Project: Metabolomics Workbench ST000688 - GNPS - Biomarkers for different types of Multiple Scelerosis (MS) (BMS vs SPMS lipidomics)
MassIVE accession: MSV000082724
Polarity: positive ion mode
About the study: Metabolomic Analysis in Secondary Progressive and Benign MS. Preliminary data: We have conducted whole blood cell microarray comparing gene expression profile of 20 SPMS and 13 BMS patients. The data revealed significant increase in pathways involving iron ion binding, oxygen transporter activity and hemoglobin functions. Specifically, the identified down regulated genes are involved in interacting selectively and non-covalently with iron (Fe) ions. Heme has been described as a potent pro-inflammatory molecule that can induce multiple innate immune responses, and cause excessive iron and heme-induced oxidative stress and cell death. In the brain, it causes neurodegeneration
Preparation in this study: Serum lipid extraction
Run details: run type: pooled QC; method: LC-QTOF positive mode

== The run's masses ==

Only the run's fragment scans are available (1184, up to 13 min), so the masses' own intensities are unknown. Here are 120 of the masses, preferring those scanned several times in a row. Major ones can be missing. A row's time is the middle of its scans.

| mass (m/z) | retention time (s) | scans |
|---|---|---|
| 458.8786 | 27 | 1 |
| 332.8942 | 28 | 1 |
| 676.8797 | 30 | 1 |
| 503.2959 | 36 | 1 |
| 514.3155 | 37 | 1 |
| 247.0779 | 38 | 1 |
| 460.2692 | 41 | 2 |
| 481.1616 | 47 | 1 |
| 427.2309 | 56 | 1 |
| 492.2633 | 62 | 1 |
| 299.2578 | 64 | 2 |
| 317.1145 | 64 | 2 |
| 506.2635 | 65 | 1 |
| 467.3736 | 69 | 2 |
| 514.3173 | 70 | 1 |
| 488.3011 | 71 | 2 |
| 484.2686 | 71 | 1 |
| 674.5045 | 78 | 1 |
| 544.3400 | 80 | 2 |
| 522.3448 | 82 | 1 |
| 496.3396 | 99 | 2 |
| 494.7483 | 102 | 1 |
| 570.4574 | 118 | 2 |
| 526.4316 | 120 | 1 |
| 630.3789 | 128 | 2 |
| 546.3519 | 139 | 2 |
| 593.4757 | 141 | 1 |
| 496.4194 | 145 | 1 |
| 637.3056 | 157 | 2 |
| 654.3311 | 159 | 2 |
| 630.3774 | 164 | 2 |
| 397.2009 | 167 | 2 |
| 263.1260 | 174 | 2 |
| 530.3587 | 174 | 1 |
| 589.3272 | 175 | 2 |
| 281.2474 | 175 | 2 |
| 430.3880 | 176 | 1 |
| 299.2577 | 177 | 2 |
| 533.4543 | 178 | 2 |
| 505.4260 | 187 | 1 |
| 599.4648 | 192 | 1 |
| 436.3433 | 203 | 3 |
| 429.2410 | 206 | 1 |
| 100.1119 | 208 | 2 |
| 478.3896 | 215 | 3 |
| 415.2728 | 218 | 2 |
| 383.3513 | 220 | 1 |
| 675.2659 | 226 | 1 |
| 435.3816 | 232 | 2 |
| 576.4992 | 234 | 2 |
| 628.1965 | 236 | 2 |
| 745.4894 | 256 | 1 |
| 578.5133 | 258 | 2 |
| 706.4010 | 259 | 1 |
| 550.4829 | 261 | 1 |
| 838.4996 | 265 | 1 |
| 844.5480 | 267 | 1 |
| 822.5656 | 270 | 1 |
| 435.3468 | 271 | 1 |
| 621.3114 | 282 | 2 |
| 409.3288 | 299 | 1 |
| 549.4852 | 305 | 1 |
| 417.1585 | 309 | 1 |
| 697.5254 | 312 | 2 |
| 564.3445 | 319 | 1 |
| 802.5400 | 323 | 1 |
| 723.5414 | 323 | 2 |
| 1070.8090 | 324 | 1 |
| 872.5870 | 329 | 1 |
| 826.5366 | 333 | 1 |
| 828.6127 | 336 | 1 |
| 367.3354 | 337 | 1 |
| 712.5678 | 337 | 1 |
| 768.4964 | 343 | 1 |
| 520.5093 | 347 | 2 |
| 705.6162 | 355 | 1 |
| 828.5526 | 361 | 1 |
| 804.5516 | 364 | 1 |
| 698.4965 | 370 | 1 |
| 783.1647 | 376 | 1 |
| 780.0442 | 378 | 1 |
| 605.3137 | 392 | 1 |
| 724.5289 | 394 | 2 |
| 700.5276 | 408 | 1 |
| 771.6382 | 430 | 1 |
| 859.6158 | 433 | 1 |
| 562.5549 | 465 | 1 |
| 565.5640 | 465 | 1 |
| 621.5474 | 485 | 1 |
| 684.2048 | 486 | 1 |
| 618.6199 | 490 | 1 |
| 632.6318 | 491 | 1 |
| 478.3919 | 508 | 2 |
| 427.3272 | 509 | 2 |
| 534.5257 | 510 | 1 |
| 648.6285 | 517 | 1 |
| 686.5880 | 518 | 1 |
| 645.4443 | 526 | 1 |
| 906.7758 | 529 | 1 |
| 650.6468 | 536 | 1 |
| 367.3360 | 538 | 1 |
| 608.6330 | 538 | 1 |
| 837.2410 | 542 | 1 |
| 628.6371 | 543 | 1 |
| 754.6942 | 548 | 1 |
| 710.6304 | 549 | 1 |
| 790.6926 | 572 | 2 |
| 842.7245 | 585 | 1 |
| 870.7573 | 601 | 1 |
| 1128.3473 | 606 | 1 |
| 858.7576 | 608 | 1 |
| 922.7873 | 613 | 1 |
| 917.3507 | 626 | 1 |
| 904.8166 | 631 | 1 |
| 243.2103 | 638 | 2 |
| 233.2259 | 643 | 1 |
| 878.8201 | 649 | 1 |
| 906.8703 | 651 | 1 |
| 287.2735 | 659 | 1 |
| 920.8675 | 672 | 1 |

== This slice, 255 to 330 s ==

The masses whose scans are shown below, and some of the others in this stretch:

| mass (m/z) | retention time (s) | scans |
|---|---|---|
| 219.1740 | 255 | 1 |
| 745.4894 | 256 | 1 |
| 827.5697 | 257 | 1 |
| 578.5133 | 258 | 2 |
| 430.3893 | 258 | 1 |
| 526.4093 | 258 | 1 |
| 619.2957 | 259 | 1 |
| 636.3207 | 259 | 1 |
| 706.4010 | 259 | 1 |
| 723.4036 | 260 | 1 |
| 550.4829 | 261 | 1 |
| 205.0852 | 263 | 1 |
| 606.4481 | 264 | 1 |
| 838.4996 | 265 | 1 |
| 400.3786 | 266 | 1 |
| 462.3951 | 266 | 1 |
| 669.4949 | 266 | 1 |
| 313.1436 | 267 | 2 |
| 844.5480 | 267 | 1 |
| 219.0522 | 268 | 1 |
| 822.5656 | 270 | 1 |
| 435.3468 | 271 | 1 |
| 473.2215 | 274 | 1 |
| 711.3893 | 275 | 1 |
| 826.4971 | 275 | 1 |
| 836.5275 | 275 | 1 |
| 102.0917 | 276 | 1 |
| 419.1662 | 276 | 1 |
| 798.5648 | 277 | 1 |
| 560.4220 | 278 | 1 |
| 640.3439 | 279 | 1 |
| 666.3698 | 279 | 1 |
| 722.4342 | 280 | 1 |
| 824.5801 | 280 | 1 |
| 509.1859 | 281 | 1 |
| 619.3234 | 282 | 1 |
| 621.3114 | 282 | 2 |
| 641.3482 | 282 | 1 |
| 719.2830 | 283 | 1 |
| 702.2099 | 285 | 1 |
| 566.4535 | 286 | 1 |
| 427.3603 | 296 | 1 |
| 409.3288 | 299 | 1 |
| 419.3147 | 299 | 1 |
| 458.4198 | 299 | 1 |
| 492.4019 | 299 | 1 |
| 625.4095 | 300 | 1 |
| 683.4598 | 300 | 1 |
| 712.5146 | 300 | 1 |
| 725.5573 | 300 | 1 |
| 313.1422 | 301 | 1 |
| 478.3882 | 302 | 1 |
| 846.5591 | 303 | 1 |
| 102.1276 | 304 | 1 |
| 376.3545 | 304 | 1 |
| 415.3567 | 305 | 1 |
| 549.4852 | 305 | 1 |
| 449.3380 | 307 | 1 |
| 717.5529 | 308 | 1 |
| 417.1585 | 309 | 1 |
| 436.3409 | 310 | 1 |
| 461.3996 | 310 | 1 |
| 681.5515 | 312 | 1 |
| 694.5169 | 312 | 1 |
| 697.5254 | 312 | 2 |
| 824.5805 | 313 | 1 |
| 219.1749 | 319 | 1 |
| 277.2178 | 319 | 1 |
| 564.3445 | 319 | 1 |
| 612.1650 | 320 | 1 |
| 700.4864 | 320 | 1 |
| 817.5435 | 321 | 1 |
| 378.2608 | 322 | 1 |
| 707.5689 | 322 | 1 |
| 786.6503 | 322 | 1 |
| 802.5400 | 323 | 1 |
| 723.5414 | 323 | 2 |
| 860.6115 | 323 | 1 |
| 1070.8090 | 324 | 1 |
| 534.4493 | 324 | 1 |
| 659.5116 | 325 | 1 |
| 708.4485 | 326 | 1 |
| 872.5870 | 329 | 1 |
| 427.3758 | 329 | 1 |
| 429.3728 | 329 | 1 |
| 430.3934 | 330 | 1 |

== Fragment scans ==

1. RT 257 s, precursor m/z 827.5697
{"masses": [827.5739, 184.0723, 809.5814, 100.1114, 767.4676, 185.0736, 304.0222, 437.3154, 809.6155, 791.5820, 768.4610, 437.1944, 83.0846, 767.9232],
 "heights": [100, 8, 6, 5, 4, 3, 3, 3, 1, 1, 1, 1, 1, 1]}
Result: Low-mass fragments fit 100.1114 C6H14N+, 83.0846 C6H11+.

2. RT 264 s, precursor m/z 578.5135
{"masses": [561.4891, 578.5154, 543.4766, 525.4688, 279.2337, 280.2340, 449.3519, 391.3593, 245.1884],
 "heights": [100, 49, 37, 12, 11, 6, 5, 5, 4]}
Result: Likely formula C36H64O4 ([M+NH4]+, ion C36H68NO4+). (p = 0.83). Likely class: Fatty Acyls.
Annotated peaks: 245.1884: C17H25O+; 525.4688: C36H61O2+; 543.4766: C36H63O3+; 561.4891: C36H65O4+; 578.5154: C36H68NO4+ precursor

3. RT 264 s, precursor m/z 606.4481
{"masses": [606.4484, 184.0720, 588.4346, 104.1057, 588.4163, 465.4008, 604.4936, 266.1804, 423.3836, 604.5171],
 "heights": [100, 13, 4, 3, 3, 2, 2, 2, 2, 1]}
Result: [M+H]+ of LPC 24:1, C32H64NO7P (rule-based lipid annotation). The chain is known only by its carbons and double bonds.
Annotated peaks: 104.1057: C5H14NO+; 184.0720: C5H15NO4P+; 423.3836: C27H51O3+; 588.4346: C32H63NO6P+; 606.4484: C32H65NO7P+ precursor

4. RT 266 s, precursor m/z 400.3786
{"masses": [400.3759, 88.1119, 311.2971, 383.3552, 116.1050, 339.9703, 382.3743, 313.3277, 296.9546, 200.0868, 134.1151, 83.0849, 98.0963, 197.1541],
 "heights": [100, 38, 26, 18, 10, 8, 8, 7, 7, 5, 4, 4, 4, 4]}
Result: Tentative composition C24H50NO3+.

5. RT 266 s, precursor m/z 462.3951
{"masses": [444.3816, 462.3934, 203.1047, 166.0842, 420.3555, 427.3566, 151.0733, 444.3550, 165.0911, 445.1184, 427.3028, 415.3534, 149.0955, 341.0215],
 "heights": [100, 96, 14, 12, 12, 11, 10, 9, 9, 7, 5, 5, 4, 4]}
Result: Tentative composition C29H52NO3+. (p = 0.67).
Annotated peaks: 149.0955: C10H13O+; 165.0911: C10H13O2+; 203.1047: C13H15O2+; 415.3534: C28H47O2+; 427.3566: C29H47O2+; 444.3816: C29H50NO2+; 462.3934: C29H52NO3+ precursor

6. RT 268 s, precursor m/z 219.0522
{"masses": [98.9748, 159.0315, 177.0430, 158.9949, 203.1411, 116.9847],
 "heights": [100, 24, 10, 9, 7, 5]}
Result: Likely metal adduct ion. (p = 0.60)

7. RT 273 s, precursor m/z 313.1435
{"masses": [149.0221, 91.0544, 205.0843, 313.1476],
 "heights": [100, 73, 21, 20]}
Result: Tentatively Benzyl butyl phthalate, CCCCOC(=O)c1ccccc1C(=O)OCc1ccccc1 or a related isomer (C19H20O4, [M+H]+). (p = 0.58). Likely class: Benzene and substituted derivatives.
Annotated peaks: 91.0544: C7H7+; 149.0221: C8H5O3+; 205.0843: C12H13O3+

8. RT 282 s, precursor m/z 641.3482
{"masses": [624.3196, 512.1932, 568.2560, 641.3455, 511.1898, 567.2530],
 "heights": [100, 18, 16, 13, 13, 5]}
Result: Mass differences fit NH3 to 624.3196.

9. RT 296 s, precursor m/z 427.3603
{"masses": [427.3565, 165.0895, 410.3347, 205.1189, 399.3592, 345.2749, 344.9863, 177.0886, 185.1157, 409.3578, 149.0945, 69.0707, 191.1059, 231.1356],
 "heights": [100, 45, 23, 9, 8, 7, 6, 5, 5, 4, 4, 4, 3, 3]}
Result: Tentative composition C29H47O2+. (p = 0.81). Likely class: Prenol lipids.
Ranked candidates for C29H46O2 [M+H]+: CC(C)=CCCC(C)=CCCC(C)CCCC1(C)CCc2c(C)c(O)c(C)c(C)c2O1 0.47; C=CC(C(C)CCC=C(C)CCCC(C)C)C1(C)CCc2c(C)c(O)c(C)c(C)c2O1 0.04; other 0.49
Annotated peaks: 69.0707: C5H9+; 149.0945: C10H13O+; 165.0895: C10H13O2+; 191.1059: C12H15O2+; 231.1356: C15H19O2+; 345.2749: C23H37O2+; 399.3592: C28H47O+; 427.3565: C29H47O2+ precursor

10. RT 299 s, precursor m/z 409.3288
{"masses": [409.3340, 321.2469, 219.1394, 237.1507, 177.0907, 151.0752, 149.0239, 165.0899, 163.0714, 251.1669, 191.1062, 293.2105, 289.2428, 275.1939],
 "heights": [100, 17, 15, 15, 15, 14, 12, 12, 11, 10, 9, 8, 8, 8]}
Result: Not annotated.

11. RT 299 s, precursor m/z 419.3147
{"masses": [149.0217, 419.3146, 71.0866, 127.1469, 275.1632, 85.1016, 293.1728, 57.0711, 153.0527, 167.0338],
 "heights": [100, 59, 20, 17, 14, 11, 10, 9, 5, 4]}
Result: [M+H]+ of C26H42O4; probably Diisononyl phthalate, CC(C)CCCCCCOC(=O)c1ccccc1C(=O)OCCCCCCC(C)C or a near isomer. (p = 0.76). Likely class: Benzene and substituted derivatives.
Annotated peaks: 71.0866: C5H11+; 85.1016: C6H13+; 127.1469: C9H19+; 149.0217: C8H5O3+; 167.0338: C8H7O4+; 275.1632: C17H23O3+; 293.1728: C17H25O4+; 419.3146: C26H43O4+ precursor

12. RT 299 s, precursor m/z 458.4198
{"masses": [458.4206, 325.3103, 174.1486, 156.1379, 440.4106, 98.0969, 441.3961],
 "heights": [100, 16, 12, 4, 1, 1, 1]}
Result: The ion is C27H56NO4+. (p = 0.96). Likely class: Fatty Acyls. A better scan would help confirm this.
Annotated peaks: 98.0969: C6H12N+; 156.1379: C9H18NO+; 174.1486: C9H20NO2+; 325.3103: C21H41O2+; 440.4106: C27H54NO3+; 458.4206: C27H56NO4+ precursor

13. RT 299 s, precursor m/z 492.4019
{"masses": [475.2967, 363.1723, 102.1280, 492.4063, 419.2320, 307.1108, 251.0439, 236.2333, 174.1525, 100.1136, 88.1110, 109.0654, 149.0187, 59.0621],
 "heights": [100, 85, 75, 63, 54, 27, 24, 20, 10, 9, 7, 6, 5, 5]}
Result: Low-mass fragments fit 109.0654 C7H9O+, 102.1280 C6H16N+, 88.1110 C5H14N+.

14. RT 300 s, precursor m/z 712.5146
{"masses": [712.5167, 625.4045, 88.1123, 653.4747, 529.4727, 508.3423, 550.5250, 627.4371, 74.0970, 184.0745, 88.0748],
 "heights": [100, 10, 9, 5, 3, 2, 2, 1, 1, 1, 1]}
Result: Tentative formulas, best first: C43H70NO7+, score 0.57. Top candidate: [M+H]+ of C43H69NO7. Assuming C43H70NO7+: assigned ions: 653.4747 C41H65O6+, 627.4371 C42H59O4+, 625.4045 C38H57O7+, 529.4727 C39H61+, 508.3423 C32H46NO4+, 88.1123 C5H14N+, 88.0748 C4H10NO+, 74.0970 C4H12N+.

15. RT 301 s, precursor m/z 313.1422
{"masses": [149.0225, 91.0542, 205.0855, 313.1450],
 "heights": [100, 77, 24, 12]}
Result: Tentatively Benzyl butyl phthalate, CCCCOC(=O)c1ccccc1C(=O)OCc1ccccc1 or a related isomer (C19H20O4, [M+H]+). (p = 0.58). Likely class: Benzene and substituted derivatives.
Annotated peaks: 91.0542: C7H7+; 149.0225: C8H5O3+; 205.0855: C12H13O3+; 313.1450: C19H21O4+ precursor

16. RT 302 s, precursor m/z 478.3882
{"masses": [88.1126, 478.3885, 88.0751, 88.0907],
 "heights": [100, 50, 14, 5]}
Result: The ion is C29H52NO4+. A better scan would help confirm this. (p = 0.90).
Annotated peaks: 88.0751: C4H10NO+; 88.1126: C5H14N+; 478.3885: C29H52NO4+ precursor

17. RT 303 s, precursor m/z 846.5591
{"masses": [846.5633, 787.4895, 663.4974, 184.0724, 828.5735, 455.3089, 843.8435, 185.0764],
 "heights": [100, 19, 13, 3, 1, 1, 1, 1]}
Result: [M+Na]+ of PC 38:5;O, C46H82NO9P. (p = 0.92).
Annotated peaks: 787.4895: C43H73NaO9P+; 846.5633: C46H82NNaO9P+ precursor

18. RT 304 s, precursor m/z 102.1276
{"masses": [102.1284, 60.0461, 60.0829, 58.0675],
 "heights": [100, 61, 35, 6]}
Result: Tentative composition C6H16N+.

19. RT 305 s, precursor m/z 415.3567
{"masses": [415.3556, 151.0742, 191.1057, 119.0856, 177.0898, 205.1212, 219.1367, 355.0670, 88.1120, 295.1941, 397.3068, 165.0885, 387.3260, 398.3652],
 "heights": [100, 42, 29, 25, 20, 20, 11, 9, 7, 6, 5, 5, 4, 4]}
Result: The ion is C28H47O2+. (p = 0.98).
Ranked candidates for C28H46O2 [M+H]+: CC(C)=CCCC(C)CCCC(C)CCCC1(C)CCc2cc(O)c(C)c(C)c2O1 0.15; CC(=CCCC(C)CCCC1(C)CCc2c(C)c(O)cc(C)c2O1)CCCC(C)C 0.08; CC(=CCC1=CC(=O)C(C)=C(C)C1=O)CCCC(C)CCCC(C)CCCC(C)C 0.07; other 0.70
Annotated peaks: 119.0856: C9H11+; 151.0742: C9H11O2+; 177.0898: C11H13O2+; 191.1057: C12H15O2+; 205.1212: C13H17O2+; 219.1367: C14H19O2+; 387.3260: C26H43O2+; 415.3556: C28H47O2+ precursor

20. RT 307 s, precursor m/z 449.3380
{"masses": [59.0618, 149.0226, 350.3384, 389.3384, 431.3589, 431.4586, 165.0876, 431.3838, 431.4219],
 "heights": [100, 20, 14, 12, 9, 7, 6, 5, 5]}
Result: Tentative composition C26H45N2O4+. A better scan would help confirm this.

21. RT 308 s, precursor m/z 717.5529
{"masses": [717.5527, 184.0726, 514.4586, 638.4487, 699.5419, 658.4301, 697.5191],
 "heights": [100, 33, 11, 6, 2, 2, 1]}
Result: Tentative composition C39H78N2O7P+. (p = 0.66).
Annotated peaks: 184.0726: C5H15NO4P+; 699.5419: C39H76N2O6P+; 717.5527: C39H78N2O7P+ precursor

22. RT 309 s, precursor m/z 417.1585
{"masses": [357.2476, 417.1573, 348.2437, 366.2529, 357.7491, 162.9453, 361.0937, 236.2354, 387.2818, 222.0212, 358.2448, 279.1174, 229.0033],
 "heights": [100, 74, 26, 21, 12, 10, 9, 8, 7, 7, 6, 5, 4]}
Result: Tentative composition C19H31O6P2+. Some main peaks are unassigned, so the spectrum may be mixed.

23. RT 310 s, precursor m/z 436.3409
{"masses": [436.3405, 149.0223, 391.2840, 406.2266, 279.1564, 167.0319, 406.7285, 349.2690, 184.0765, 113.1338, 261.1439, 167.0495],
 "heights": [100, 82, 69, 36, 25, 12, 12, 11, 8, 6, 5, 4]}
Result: Tentative composition C26H46NO4+. (p = 0.79). Likely class: Benzene and substituted derivatives.
Ranked candidates for C26H42O4 [M+NH4]+: 2-octadecoxycarbonylbenzoic acid, CCCCCCCCCCCCCCCCCCOC(=O)c1ccccc1C(=O)O 0.08; Octyl decyl phthalate, CCCCCCCCCCOC(=O)c1ccccc1C(=O)OCCCCCCCC 0.04; other 0.88
Annotated peaks: 149.0223: C8H5O3+; 167.0495: C12H7O+; 184.0765: C12H10NO+; 279.1564: C16H23O4+; 391.2840: C24H39O4+; 436.3405: C26H46NO4+ precursor

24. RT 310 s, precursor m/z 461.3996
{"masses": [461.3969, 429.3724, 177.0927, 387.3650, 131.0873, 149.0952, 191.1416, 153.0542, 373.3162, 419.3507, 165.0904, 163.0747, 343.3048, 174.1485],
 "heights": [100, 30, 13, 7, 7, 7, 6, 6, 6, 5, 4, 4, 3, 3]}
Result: Tentative composition C30H53O3+. (p = 0.79).
Ranked candidates for C30H52O3 [M+H]+: COC1(OC)CCC2(C)C(C1)C(=O)CC1C2CCC2(C)C(C(C)CCC(C)C(C)C)CCC12 0.09; COCc1c(C)c(C)c(O)c2c1OC(C)(CCCC(C)CCCC(C)CCCC(C)C)CC2 0.09; COC(C)(CCCC(C)CCCC(C)CCCC(C)C)CCC1=C(C)C(=O)C(C)=C(C)C1=O 0.08; COCc1c(C)c2c(c(C)c1O)CCC(C)(CCCC(C)CCCC(C)CCCC(C)C)O2 0.06; other 0.68
Annotated peaks: 149.0952: C10H13O+; 153.0542: C8H9O3+; 163.0747: C10H11O2+; 165.0904: C10H13O2+; 191.1416: C13H19O+; 419.3507: C27H47O3+; 429.3724: C29H49O2+; 461.3969: C30H53O3+ precursor

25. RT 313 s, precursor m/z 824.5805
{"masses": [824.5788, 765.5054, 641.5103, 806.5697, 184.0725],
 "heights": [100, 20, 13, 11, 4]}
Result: A weak lead: PC 38:5;O, C46H82NO9P, [M+H]+. (p = 0.59).
Annotated peaks: 184.0725: C5H15NO4P+; 765.5054: C43H74O9P+; 806.5697: C46H81NO8P+; 824.5788: C46H83NO9P+ precursor

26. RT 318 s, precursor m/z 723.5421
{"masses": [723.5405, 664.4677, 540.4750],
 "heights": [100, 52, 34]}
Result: A weak lead: SM 34:2;O2, C39H77N2O6P, [M+Na]+. (p = 0.55).
Annotated peaks: 664.4677: C36H68NNaO6P+; 723.5405: C39H77N2NaO6P+ precursor

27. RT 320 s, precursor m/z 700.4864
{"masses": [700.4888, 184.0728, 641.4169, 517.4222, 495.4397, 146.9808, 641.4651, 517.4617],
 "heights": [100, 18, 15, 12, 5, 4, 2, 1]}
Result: The ion is C36H72NNaO8P+. (p = 0.99). Likely class: Glycerophospholipids.
Annotated peaks: 146.9808: C2H5NaO4P+; 517.4617: C34H61O3+; 641.4169: C33H63NaO8P+; 700.4888: C36H72NNaO8P+ precursor

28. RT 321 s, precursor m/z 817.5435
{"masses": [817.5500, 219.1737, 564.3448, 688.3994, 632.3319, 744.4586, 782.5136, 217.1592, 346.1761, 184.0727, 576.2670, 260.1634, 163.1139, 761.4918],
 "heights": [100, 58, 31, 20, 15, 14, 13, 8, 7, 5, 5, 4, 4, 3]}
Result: Likely formula C48H69N3O7 ([M+NH4]+, ion C48H73N4O7+). (p = 0.73). Likely class: Benzene and substituted derivatives.
Ranked candidates for C48H69N3O7 [M+NH4]+: CC(C)(C)c1cc(Cn2c(=O)n(Cc3cc(C(C)(C)C)c(O)c(C(C)(C)C)c3)c(=O)n(C(O)c3cc(C(C)(C)C)c(O)c(C(C)(C)C)c3)c2=O)cc(C(C)(C)C)c1O (in silico) 0.12; CC(C)(C)c1cc(Cn2c(=O)n(Cc3cc(C(C)(C)C)c(O)c(C(C)(C)C)c3)c(=O)n(Cc3cc(C(C)(C)C)c(O)c(C(C)(C)CO)c3)c2=O)cc(C(C)(C)C)c1O (in silico) 0.04; other 0.84
Annotated peaks: 217.1592: C15H21O+; 219.1737: C15H23O+; 260.1634: C16H22NO2+; 346.1761: C18H24N3O4+; 564.3448: C33H46N3O5+; 576.2670: C32H38N3O7+; 632.3319: C36H46N3O7+; 744.4586: C44H62N3O7+; 782.5136: C48H68N3O6+; 817.5500: C48H73N4O7+ precursor

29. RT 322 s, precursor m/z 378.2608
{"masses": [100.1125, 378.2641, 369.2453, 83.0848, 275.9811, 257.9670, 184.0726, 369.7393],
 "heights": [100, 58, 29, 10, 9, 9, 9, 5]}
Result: Low-mass fragments fit 100.1125 C6H14N+, 83.0848 C6H11+.

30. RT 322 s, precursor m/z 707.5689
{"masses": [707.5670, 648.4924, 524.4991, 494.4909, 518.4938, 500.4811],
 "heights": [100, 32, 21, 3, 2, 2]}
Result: Tentative formulas, best first: C38H80N2O7P+, score 0.11. Mass differences fit C3H9N to 648.4924.

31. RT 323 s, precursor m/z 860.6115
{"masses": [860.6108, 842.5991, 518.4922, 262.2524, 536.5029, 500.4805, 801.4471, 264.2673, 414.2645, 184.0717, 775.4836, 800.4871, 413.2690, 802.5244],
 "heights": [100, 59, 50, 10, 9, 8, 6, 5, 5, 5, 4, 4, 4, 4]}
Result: A weak lead: Hex2Cer 34:2;O2, C46H85NO13, [M+H]+. (p = 0.79).
Annotated peaks: 262.2524: C18H32N+; 264.2673: C18H34N+; 413.2690: C26H37O4+; 414.2645: C25H36NO4+; 500.4805: C34H62NO+; 518.4922: C34H64NO2+; 536.5029: C34H66NO3+; 802.5244: C42H76NO13+; 842.5991: C46H84NO12+; 860.6108: C46H86NO13+ precursor

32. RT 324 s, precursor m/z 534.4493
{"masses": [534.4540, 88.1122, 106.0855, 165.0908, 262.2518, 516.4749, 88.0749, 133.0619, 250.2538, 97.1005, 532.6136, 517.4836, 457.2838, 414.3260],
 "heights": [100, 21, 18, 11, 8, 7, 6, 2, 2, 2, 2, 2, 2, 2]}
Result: Low-mass fragments fit 106.0855 C4H12NO2+, 97.1005 C7H13+, 88.1122 C5H14N+, 88.0749 C4H10NO+.

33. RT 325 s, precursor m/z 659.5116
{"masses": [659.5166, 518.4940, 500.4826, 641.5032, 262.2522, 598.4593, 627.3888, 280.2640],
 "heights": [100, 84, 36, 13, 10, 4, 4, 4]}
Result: Tentative formulas, best first: C36H72N2O6P+, score 0.61; C43H67N2O3+, score 0.17. Top candidate: [M+H]+ of C36H71N2O6P. Assuming C36H72N2O6P+: peaks explained: 641.5032 C36H70N2O5P+, 598.4593 C34H65NO5P+, 518.4940 C34H64NO2+, 500.4826 C34H62NO+, 280.2640 C18H34NO+, 262.2522 C18H32N+.

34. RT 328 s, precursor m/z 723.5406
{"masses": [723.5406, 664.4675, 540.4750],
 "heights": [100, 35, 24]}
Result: A weak lead: SM 34:2;O2, C39H77N2O6P, [M+Na]+. (p = 0.55).
Annotated peaks: 664.4675: C36H68NNaO6P+; 723.5406: C39H77N2NaO6P+ precursor

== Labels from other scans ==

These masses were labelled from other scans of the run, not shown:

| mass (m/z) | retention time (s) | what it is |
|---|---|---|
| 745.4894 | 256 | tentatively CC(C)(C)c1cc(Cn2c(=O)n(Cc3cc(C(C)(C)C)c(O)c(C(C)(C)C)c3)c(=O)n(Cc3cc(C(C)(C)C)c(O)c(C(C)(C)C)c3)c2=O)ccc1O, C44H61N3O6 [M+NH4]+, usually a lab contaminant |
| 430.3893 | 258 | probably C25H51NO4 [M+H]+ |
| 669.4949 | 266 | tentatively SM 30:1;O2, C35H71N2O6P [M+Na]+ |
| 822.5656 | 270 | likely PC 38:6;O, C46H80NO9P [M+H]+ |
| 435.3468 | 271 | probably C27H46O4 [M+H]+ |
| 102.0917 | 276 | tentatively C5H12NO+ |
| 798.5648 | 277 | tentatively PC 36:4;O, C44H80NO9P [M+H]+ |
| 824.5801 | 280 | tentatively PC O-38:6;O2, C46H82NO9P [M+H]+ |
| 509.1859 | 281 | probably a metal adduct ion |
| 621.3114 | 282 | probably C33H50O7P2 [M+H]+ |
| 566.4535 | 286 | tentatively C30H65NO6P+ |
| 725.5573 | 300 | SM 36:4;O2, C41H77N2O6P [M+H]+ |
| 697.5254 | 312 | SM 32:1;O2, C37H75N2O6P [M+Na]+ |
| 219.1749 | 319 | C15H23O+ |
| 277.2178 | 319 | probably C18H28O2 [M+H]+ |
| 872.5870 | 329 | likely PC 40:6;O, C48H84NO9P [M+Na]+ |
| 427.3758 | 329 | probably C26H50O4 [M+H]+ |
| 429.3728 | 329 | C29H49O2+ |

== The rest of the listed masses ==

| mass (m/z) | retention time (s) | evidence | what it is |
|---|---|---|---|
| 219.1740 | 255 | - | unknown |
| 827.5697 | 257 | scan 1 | unknown |
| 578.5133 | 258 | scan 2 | probably C36H64O4 [M+NH4]+ |
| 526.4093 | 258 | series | probably an ethoxylated polymer, in a series with steps of C2H4O |
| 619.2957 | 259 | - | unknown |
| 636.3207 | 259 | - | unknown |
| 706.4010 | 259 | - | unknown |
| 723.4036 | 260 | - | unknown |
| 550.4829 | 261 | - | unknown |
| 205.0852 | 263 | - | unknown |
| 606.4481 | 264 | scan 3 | LPC 24:1, C32H64NO7P [M+H]+ |
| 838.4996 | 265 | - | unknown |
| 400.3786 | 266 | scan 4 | tentatively C24H50NO3+ |
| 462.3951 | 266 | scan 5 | tentatively C29H52NO3+ |
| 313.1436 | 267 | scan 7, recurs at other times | tentatively Benzyl butyl phthalate or an isomer, C19H20O4 [M+H]+, usually a lab contaminant (perhaps background, or a peak's tail) |
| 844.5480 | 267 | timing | probably [M+Na]+ of the molecule that gives 822.5656 (likely PC 38:6;O) |
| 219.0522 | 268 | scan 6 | probably a metal adduct ion |
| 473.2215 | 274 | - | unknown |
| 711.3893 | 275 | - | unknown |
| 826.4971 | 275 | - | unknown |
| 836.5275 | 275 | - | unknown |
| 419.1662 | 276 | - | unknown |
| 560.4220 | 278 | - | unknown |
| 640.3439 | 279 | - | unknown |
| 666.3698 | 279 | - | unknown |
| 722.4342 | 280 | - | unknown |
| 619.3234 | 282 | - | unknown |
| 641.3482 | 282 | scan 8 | unknown |
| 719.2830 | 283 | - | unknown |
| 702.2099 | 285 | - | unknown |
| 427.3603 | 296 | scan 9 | tentatively C29H47O2+ |
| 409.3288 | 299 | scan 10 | unknown |
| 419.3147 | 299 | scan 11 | likely Diisononyl phthalate or an isomer, C26H42O4 [M+H]+, usually a lab contaminant |
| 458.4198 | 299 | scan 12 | probably C27H56NO4+ |
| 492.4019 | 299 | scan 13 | unknown |
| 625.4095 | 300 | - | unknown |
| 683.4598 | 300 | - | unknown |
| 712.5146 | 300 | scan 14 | unknown |
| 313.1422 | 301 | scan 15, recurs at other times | tentatively Benzyl butyl phthalate or an isomer, C19H20O4 [M+H]+, usually a lab contaminant (perhaps background, or a peak's tail) |
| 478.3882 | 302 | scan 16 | probably C29H52NO4+ |
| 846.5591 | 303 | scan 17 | PC 38:5;O, C46H82NO9P [M+Na]+ |
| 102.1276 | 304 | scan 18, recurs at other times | tentatively C6H16N+ (perhaps background, or a peak's tail) |
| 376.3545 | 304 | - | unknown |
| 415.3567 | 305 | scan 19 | C28H47O2+ |
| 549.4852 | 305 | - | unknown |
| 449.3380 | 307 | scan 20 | tentatively C26H45N2O4+ |
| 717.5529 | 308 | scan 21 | tentatively C39H78N2O7P+ |
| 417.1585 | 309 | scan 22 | tentatively C19H31O6P2+ (the spectrum may be mixed) |
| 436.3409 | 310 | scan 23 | tentatively C26H46NO4+ |
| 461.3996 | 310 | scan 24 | tentatively C30H53O3+ |
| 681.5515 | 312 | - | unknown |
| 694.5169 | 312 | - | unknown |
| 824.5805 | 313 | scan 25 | tentatively PC 38:5;O, C46H82NO9P [M+H]+ |
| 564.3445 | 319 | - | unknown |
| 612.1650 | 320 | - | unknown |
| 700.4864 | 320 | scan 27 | C36H72NNaO8P+ |
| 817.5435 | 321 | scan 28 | probably C48H69N3O7 [M+NH4]+ |
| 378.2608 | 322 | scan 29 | unknown |
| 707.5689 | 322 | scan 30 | unknown |
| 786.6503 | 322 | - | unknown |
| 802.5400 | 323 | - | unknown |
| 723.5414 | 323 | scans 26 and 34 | tentatively SM 34:2;O2, C39H77N2O6P [M+Na]+ |
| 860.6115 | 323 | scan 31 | tentatively Hex2Cer 34:2;O2, C46H85NO13 [M+H]+ |
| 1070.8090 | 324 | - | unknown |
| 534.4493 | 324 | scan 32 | unknown |
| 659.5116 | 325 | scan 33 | unknown |
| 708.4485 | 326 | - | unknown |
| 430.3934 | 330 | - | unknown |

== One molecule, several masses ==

- At 270 s, 2 masses probably come from one molecule, likely PC 38:6;O (C46H80NO9P): 822.5656 [M+H]+ and 844.5480 [M+Na]+.